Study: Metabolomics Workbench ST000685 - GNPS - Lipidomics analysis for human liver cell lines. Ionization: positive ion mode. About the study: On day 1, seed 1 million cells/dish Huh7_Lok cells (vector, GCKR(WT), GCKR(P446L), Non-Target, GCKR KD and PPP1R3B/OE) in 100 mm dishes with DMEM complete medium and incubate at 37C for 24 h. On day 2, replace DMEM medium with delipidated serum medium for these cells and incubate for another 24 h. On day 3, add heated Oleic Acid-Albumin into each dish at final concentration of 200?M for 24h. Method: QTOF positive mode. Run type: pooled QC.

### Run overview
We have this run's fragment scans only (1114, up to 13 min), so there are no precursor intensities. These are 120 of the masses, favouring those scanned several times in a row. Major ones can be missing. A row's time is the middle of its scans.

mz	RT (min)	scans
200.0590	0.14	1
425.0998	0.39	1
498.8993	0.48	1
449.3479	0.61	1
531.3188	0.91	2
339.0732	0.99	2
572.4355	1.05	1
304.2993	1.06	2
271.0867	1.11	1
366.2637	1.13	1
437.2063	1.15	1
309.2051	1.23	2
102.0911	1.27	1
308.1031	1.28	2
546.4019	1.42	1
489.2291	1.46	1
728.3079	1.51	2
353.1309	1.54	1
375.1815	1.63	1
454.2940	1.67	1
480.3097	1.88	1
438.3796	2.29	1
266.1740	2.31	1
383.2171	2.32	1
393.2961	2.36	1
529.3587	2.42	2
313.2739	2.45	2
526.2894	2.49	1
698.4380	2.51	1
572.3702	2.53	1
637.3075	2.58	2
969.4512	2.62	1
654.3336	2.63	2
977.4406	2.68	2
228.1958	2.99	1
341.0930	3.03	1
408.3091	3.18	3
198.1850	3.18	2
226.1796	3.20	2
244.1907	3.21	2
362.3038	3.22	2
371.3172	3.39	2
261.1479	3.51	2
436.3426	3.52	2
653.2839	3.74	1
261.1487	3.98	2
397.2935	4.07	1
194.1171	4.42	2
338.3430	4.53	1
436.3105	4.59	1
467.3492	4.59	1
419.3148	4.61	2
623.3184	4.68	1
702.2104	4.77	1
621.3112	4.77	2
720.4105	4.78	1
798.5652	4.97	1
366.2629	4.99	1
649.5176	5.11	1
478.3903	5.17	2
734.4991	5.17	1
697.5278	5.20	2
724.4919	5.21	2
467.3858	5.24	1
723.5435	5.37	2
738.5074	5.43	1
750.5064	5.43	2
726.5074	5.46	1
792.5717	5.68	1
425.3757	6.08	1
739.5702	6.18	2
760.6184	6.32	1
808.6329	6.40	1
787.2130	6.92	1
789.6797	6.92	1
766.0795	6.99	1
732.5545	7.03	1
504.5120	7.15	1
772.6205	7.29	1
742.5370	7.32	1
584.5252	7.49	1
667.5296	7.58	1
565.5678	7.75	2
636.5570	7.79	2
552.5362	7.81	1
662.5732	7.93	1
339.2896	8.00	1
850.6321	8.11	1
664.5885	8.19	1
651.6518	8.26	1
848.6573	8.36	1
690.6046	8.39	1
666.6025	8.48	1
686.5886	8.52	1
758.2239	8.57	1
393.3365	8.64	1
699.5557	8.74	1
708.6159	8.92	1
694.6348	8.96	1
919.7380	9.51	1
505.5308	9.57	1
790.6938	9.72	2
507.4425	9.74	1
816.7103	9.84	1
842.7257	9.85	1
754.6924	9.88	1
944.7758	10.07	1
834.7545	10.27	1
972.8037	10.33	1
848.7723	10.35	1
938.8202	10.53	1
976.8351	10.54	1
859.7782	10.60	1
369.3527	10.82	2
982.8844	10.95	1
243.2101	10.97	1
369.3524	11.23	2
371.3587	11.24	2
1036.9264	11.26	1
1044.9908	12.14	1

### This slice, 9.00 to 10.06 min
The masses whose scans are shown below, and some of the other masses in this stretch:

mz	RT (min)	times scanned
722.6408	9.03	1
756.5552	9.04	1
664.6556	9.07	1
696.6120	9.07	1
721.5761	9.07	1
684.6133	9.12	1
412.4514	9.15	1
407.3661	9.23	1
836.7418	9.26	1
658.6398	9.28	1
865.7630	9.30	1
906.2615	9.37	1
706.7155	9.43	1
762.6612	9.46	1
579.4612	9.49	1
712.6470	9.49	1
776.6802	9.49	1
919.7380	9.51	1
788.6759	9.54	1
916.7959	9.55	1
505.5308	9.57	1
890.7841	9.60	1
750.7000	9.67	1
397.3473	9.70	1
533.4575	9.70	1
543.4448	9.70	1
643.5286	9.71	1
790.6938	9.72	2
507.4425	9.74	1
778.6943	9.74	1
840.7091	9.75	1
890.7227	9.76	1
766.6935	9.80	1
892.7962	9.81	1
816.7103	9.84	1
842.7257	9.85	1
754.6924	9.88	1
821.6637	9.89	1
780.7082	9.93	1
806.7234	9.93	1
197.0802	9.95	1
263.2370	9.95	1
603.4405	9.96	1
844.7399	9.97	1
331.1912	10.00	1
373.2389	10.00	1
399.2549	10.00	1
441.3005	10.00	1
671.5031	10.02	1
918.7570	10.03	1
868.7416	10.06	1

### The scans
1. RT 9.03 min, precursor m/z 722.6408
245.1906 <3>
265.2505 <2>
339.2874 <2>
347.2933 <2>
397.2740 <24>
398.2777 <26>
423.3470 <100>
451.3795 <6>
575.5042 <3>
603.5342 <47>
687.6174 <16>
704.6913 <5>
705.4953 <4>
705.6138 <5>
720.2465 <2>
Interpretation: Formula candidates: C43H84N3O5+, score 0.34.

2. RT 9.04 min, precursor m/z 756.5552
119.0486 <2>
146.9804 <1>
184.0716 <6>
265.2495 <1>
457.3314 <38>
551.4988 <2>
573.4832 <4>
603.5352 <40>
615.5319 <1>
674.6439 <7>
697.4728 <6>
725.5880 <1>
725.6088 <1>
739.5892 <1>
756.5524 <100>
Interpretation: Tentative composition C42H79NO8P+. Class: Glycerophospholipids.
Annotated peaks: 119.0486 C8H7O+; 603.5352 C39H71O4+; 756.5524 precursor

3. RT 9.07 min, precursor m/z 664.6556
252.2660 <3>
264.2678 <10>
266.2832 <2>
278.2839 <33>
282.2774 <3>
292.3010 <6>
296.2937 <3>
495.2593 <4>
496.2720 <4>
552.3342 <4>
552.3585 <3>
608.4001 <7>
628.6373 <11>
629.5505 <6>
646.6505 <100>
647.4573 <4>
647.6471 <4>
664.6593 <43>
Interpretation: Ion C43H86NO3+, likely [M+H]+ of C43H85NO3; structure open. Class: Sphingolipids.
Annotated peaks: 264.2678 C18H34N+; 278.2839 C19H36N+; 292.3010 C20H38N+; 628.6373 C43H82NO+ loss of 2 H2O; 646.6505 C43H84NO2+ loss of H2O; 664.6593 precursor

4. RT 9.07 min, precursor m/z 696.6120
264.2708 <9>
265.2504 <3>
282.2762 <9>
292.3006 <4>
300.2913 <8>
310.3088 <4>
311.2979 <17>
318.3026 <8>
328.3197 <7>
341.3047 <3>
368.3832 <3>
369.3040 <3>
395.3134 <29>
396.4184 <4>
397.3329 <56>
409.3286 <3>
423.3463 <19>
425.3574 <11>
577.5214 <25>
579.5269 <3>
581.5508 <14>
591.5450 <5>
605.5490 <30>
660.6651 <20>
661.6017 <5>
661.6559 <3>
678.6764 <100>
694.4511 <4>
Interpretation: Tentative composition C42H82NO6+.
Annotated peaks: 328.3197 C20H42NO2+; 395.3134 C24H43O4+; 396.4184 C26H54NO+; 397.3329 C24H45O4+; 423.3463 C26H47O4+; 581.5508 C37H73O4+; 605.5490 C39H73O4+ loss of C3H9NO2

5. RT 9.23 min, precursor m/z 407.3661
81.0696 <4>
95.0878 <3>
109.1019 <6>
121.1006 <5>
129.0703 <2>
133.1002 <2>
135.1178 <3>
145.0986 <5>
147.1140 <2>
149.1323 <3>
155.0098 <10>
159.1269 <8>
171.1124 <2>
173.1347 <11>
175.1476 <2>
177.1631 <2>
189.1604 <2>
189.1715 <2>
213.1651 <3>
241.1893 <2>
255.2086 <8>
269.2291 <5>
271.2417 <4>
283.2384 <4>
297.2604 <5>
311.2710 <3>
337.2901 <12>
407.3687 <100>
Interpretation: By mass alone: 149.1323 C11H17+, 133.1002 C10H13+, 129.0703 C10H9+, 121.1006 C9H13+, 109.1019 C8H13+, 81.0696 C6H9+.

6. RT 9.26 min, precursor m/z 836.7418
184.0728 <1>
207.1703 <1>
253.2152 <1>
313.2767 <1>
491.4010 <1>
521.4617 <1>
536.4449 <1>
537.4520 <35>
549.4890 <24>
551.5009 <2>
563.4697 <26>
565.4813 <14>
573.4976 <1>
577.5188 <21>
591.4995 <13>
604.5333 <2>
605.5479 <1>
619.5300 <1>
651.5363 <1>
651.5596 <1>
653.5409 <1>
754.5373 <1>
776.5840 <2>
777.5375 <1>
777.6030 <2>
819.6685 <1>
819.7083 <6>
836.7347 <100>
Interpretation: Ion C51H98NO7+, likely [M+NH4]+ of C51H94O7; structure open. Class: Glycerolipids.
Annotated peaks: 537.4520 C33H61O5+; 549.4890 C35H65O4+; 551.5009 C35H67O4+; 563.4697 C35H63O5+; 565.4813 C35H65O5+; 577.5188 C37H69O4+; 591.4995 C37H67O5+; 819.7083 C51H95O7+ loss of NH3; 836.7347 precursor

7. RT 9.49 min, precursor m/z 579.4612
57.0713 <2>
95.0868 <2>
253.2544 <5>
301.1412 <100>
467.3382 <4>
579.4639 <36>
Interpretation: Formula candidates: C35H63O6+, score 0.36.

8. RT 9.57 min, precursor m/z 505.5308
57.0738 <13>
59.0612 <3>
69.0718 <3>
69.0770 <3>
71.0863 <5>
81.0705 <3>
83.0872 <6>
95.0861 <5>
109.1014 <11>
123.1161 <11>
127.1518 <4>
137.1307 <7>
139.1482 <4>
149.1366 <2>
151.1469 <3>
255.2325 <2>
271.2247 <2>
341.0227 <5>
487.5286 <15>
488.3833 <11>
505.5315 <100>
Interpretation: By mass alone: 139.1482 C10H19+, 123.1161 C9H15+, 109.1014 C8H13+, 95.0861 C7H11+, 81.0705 C6H9+, 71.0863 C5H11+, 59.0612 C2H7N2+.

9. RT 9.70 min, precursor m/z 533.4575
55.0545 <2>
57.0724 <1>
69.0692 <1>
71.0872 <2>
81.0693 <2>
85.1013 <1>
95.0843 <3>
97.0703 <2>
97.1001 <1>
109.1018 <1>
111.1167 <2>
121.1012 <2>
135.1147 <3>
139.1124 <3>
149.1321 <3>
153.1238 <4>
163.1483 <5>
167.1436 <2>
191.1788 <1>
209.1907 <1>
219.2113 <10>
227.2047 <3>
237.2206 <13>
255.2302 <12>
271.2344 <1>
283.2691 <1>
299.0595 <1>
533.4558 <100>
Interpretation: Formula candidates: C34H61O4+, score 0.81. The first would be C34H60O4 as [M+H]+. If C34H61O4+: peaks explained: 255.2302 C16H31O2+, 237.2206 C16H29O+, 219.2113 C16H27+, 209.1907 C14H25O+, 191.1788 C14H23+, 167.1436 C11H19O+, 163.1483 C12H19+, 149.1321 C11H17+, 139.1124 C9H15O+, 121.1012 C9H13+, 111.1167 C8H15+, 109.1018 C8H13+, 97.1001 C7H13+, 85.1013 C6H13+, 81.0693 C6H9+, 69.0692 C5H9+, 55.0545 C4H7+.

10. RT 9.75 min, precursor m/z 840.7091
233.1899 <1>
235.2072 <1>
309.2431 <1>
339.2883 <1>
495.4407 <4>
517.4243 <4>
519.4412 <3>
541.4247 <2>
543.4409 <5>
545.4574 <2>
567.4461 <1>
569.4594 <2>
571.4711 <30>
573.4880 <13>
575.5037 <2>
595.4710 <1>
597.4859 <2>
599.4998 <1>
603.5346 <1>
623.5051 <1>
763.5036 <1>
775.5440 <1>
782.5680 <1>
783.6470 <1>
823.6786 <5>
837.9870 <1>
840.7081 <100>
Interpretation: [M+NH4]+ of TG 50:6, C53H90O6 (rule-based lipid annotation). Sum composition; the individual chains are not resolved.
Annotated peaks: 309.2431 C19H33O3+; 495.4407 C31H59O4+; 517.4243 C33H57O4+; 519.4412 C33H59O4+; 541.4247 C35H57O4+; 543.4409 C35H59O4+; 545.4574 C35H61O4+; 571.4711 C37H63O4+; 573.4880 C37H65O4+; 575.5037 C37H67O4+; 597.4859 C39H65O4+; 823.6786 C53H91O6+ loss of NH3; 840.7081 precursor

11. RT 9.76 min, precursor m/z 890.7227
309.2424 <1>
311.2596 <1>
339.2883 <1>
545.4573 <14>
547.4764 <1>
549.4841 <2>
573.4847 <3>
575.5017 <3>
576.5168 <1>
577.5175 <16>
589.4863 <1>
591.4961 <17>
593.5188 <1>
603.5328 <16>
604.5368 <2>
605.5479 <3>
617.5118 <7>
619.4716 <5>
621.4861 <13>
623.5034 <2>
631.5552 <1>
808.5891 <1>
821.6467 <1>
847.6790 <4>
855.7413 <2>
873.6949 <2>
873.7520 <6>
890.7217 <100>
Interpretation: [M+NH4]+ of TG 54:9, C57H92O6 (rule-based lipid annotation).
Annotated peaks: 309.2424 C19H33O3+; 339.2883 C21H39O3+; 545.4573 C35H61O4+; 549.4841 C35H65O4+; 573.4847 C37H65O4+; 575.5017 C37H67O4+; 576.5168 C33H70NO6+; 577.5175 C37H69O4+; 591.4961 C37H67O5+; 603.5328 C39H71O4+; 605.5479 C39H73O4+; 617.5118 C39H69O5+; 619.4716 C41H63O4+; 621.4861 C41H65O4+; 623.5034 C41H67O4+; 847.6790 C55H91O6+ loss of C2H5N; 873.6949 C57H93O6+ loss of NH3; 890.7217 precursor

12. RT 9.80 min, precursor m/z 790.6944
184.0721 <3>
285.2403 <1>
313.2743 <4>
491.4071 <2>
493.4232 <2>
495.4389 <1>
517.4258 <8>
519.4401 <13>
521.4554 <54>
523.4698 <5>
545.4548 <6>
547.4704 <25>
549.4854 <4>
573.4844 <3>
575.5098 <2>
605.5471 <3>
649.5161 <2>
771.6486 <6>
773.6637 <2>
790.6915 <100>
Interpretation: Lipid: TG 46:3 (C49H88O6, [M+NH4]+).
Annotated peaks: 313.2743 C19H37O3+; 491.4071 C31H55O4+; 517.4258 C33H57O4+; 519.4401 C33H59O4+; 521.4554 C33H61O4+; 523.4698 C33H63O4+; 545.4548 C35H61O4+; 547.4704 C35H63O4+; 549.4854 C35H65O4+; 573.4844 C37H65O4+; 605.5471 C39H73O4+; 790.6915 precursor

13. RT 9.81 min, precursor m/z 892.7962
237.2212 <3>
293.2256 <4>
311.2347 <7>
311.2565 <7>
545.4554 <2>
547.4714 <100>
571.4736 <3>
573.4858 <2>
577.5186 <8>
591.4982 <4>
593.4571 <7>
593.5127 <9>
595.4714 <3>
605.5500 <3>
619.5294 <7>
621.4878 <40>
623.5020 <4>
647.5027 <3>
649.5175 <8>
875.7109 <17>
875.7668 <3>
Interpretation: Tentative composition C55H106NO7+.
Annotated peaks: 293.2256 C22H29+; 311.2347 C22H31O+; 311.2565 C19H35O3+; 547.4714 C35H63O4+; 577.5186 C37H69O4+; 593.5127 C37H69O5+; 619.5294 C39H71O5+

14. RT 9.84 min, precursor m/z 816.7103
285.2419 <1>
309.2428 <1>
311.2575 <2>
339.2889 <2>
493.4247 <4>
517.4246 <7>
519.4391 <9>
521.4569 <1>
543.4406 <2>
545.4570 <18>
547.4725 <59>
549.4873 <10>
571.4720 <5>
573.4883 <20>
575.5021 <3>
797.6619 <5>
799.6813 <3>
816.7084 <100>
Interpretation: triacylglycerol; TG 48:4; C51H90O6; [M+NH4]+.
Annotated peaks: 493.4247 C31H57O4+; 517.4246 C33H57O4+; 519.4391 C33H59O4+; 543.4406 C35H59O4+; 545.4570 C35H61O4+; 547.4725 C35H63O4+; 549.4873 C35H65O4+; 571.4720 C37H63O4+; 573.4883 C37H65O4+; 575.5021 C37H67O4+; 799.6813 C51H91O6+ loss of NH3; 816.7084 precursor

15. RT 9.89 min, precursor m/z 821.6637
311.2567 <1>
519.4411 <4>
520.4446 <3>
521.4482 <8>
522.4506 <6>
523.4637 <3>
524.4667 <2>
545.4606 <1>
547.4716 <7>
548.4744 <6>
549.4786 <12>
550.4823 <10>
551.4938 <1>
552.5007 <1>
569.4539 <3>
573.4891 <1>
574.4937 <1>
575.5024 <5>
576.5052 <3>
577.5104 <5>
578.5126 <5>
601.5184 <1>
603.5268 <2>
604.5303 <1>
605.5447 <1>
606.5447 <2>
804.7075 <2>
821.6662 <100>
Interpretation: Elutes with scan 14, and together they fit one molecule, C51H90O6, as [M+NH4]+ there and [M+Na]+ here. The ion is then C51H90NaO6+.

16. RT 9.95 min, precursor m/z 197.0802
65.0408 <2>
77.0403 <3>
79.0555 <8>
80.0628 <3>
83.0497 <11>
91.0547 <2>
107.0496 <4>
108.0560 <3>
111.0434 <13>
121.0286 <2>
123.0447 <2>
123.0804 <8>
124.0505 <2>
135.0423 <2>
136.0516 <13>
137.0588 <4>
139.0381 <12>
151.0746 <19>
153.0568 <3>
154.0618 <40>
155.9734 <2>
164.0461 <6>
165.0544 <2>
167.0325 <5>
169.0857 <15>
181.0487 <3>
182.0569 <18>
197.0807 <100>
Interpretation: Ion C10H13O4+, likely [M+H]+ of C10H12O4; structure open.
Possible structures for C10H12O4 [M+H]+ (probability): 2,6-dimethoxy-3,5-dimethylcyclohexa-2,5-diene-1,4-dione, COC1=C(C)C(=O)C(C)=C(OC)C1=O: 7%; Aurantiogliocladin, COC1=C(OC)C(=O)C(C)=C(C)C1=O: 5%; 4,5-dimethoxy-3,6-dimethylcyclohexa-3,5-diene-1,2-dione, COC1=C(C)C(=O)C(=O)C(C)=C1OC: 4%; something else: 84%
Annotated peaks: 83.0497 C5H7O+; 91.0547 C7H7+; 107.0496 C7H7O+ loss of C3H6O3; 111.0434 C6H7O2+ loss of C4H6O2; 123.0447 C7H7O2+ loss of C3H6O2; 123.0804 C8H11O+ loss of C2H2O3; 136.0516 C8H8O2+•; 137.0588 C8H9O2+ loss of C2H4O2; 139.0381 C7H7O3+ loss of C3H6O; 151.0746 C9H11O2+ loss of CH2O2; 154.0618 C8H10O3+•; 164.0461 C9H8O3+•; 165.0544 C9H9O3+ loss of CH4O; 169.0857 C9H13O3+ loss of CO; 181.0487 C9H9O4+ loss of CH4; 182.0569 C9H10O4+•; 197.0807 precursor

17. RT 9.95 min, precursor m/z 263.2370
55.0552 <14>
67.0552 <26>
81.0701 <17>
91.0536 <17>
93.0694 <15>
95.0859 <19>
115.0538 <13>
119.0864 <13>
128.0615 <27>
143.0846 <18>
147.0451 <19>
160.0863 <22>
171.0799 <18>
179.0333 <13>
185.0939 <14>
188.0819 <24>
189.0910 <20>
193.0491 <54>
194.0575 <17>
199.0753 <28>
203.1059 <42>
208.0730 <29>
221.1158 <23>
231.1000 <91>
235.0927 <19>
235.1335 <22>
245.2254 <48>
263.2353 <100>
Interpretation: Tentative composition C18H31O+.

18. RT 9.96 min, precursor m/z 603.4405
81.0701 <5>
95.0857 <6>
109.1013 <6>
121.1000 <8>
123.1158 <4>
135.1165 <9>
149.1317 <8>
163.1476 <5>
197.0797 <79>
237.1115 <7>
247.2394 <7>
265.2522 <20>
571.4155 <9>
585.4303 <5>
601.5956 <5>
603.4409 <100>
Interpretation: Formula candidates: C40H59O4+, score 0.71. The first would be C40H58O4 as [M+H]+. If C40H59O4+: fragment formulas: 585.4303 C40H57O3+, 571.4155 C39H55O3+, 265.2522 C18H33O+, 237.1115 C13H17O4+, 197.0797 C10H13O4+, 163.1476 C12H19+, 149.1317 C11H17+, 135.1165 C10H15+, 123.1158 C9H15+, 121.1000 C9H13+, 109.1013 C8H13+, 95.0857 C7H11+, 81.0701 C6H9+.

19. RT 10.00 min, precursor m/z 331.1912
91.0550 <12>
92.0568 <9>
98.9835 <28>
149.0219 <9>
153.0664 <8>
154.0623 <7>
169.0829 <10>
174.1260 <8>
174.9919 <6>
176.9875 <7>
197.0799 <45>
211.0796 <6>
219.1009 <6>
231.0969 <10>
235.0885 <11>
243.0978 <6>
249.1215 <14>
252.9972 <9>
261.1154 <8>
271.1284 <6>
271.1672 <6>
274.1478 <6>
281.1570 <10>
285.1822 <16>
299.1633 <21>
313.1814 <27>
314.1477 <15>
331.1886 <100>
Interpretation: Composition C20H27O4+; not identified further.

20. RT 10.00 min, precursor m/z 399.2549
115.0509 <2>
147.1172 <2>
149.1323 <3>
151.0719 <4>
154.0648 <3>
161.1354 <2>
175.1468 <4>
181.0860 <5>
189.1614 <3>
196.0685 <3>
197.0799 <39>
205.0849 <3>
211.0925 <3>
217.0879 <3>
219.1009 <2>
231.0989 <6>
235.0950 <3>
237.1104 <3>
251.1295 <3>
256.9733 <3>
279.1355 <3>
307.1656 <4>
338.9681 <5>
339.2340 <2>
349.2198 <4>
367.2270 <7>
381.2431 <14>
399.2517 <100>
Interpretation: Composition C25H35O4+; not identified further.
Possible structures for C25H34O4 [M+H]+ (probability): COC1=C(OC)C(=O)C(CCCCCCCCCCc2ccccc2)=C(C)C1=O: 47%; something else: 53%
Annotated peaks: 147.1172 C11H15+; 149.1323 C11H17+; 175.1468 C13H19+; 181.0860 C10H13O3+; 197.0799 C10H13O4+; 205.0849 C12H13O3+; 219.1009 C13H15O3+; 235.0950 C13H15O4+; 237.1104 C13H17O4+; 367.2270 C24H31O3+ loss of CH4O; 381.2431 C25H33O3+ loss of H2O; 399.2517 precursor

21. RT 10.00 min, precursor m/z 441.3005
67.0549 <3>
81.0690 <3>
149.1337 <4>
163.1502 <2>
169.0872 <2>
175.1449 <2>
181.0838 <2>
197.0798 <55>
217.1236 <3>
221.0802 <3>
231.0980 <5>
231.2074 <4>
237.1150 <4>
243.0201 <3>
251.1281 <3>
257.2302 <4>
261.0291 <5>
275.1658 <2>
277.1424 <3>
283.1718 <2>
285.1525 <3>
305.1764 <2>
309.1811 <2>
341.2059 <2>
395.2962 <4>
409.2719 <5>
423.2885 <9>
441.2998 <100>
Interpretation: Tentative composition C28H41O4+.
Annotated peaks: 67.0549 C5H7+; 81.0690 C6H9+; 197.0798 C10H13O4+; 221.0802 C12H13O4+; 251.1281 C14H19O4+; 277.1424 C16H21O4+; 395.2962 C27H39O2+ loss of CH2O2; 409.2719 C27H37O3+ loss of CH4O; 423.2885 C28H39O3+ loss of H2O; 441.2998 precursor

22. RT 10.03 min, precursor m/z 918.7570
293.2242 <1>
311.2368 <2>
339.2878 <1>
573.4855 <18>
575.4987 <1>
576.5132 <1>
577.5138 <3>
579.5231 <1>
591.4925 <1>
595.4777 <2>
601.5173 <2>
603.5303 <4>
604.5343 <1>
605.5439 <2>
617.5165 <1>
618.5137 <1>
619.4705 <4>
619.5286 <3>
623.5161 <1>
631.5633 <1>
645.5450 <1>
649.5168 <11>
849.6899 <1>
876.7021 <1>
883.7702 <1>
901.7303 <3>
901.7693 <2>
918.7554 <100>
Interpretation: Lipid: TG 56:9 (C59H96O6, [M+NH4]+).
Annotated peaks: 311.2368 C22H31O+; 339.2878 C21H39O3+; 573.4855 C37H65O4+; 576.5132 C40H66NO+; 601.5173 C39H69O4+; 603.5303 C39H71O4+; 619.4705 C41H63O4+; 619.5286 C39H71O5+; 631.5633 C41H75O4+; 645.5450 C41H73O5+; 649.5168 C43H69O4+; 876.7021 C56H94NO6+ loss of C3H6; 901.7303 C59H97O6+ loss of NH3; 918.7554 precursor

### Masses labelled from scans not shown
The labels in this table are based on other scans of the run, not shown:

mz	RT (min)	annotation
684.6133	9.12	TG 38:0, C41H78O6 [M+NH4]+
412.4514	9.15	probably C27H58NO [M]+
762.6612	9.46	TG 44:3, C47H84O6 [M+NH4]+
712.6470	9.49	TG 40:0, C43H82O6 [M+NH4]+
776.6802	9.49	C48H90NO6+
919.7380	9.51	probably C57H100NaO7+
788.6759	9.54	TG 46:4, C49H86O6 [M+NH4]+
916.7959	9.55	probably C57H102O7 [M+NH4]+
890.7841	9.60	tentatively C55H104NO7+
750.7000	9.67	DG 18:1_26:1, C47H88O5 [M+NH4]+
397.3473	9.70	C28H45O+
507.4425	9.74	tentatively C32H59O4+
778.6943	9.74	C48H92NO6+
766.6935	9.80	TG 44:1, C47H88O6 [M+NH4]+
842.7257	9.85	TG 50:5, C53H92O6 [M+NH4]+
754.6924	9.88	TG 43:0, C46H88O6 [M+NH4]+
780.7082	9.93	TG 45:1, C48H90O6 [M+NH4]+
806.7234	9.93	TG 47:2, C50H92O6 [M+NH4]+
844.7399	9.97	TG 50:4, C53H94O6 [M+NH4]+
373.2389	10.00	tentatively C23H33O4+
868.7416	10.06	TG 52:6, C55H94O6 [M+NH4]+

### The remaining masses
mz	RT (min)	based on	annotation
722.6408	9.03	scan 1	unassigned
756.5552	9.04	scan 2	tentatively C42H79NO8P+
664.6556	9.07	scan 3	probably C43H85NO3 [M+H]+
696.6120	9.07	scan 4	tentatively C42H82NO6+
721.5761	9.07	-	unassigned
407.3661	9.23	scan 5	unassigned
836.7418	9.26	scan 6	probably C51H94O7 [M+NH4]+
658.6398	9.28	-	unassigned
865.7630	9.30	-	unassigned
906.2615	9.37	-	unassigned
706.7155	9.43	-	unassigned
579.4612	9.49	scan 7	unassigned
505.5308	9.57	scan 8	unassigned
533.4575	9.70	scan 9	unassigned
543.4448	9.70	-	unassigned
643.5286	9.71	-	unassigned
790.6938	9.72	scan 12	TG 46:3, C49H88O6 [M+NH4]+
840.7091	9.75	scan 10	TG 50:6, C53H90O6 [M+NH4]+
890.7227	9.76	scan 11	TG 54:9, C57H92O6 [M+NH4]+
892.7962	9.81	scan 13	tentatively C55H106NO7+
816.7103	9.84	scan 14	TG 48:4, C51H90O6 [M+NH4]+
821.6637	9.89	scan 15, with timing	probably [M+Na]+ of the molecule that gives 816.7103 (TG 48:4)
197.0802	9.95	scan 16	probably C10H12O4 [M+H]+
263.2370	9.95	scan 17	tentatively C18H31O+
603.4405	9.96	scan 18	unassigned
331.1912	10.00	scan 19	probably C20H27O4+
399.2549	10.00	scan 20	C25H35O4+
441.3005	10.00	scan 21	tentatively C28H41O4+
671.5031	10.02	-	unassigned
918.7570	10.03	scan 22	TG 56:9, C59H96O6 [M+NH4]+

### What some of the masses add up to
- At 9.84 min, 2 masses probably come from one molecule, TG 48:4 (C51H90O6): 816.7103 [M+NH4]+ and 821.6637 [M+Na]+.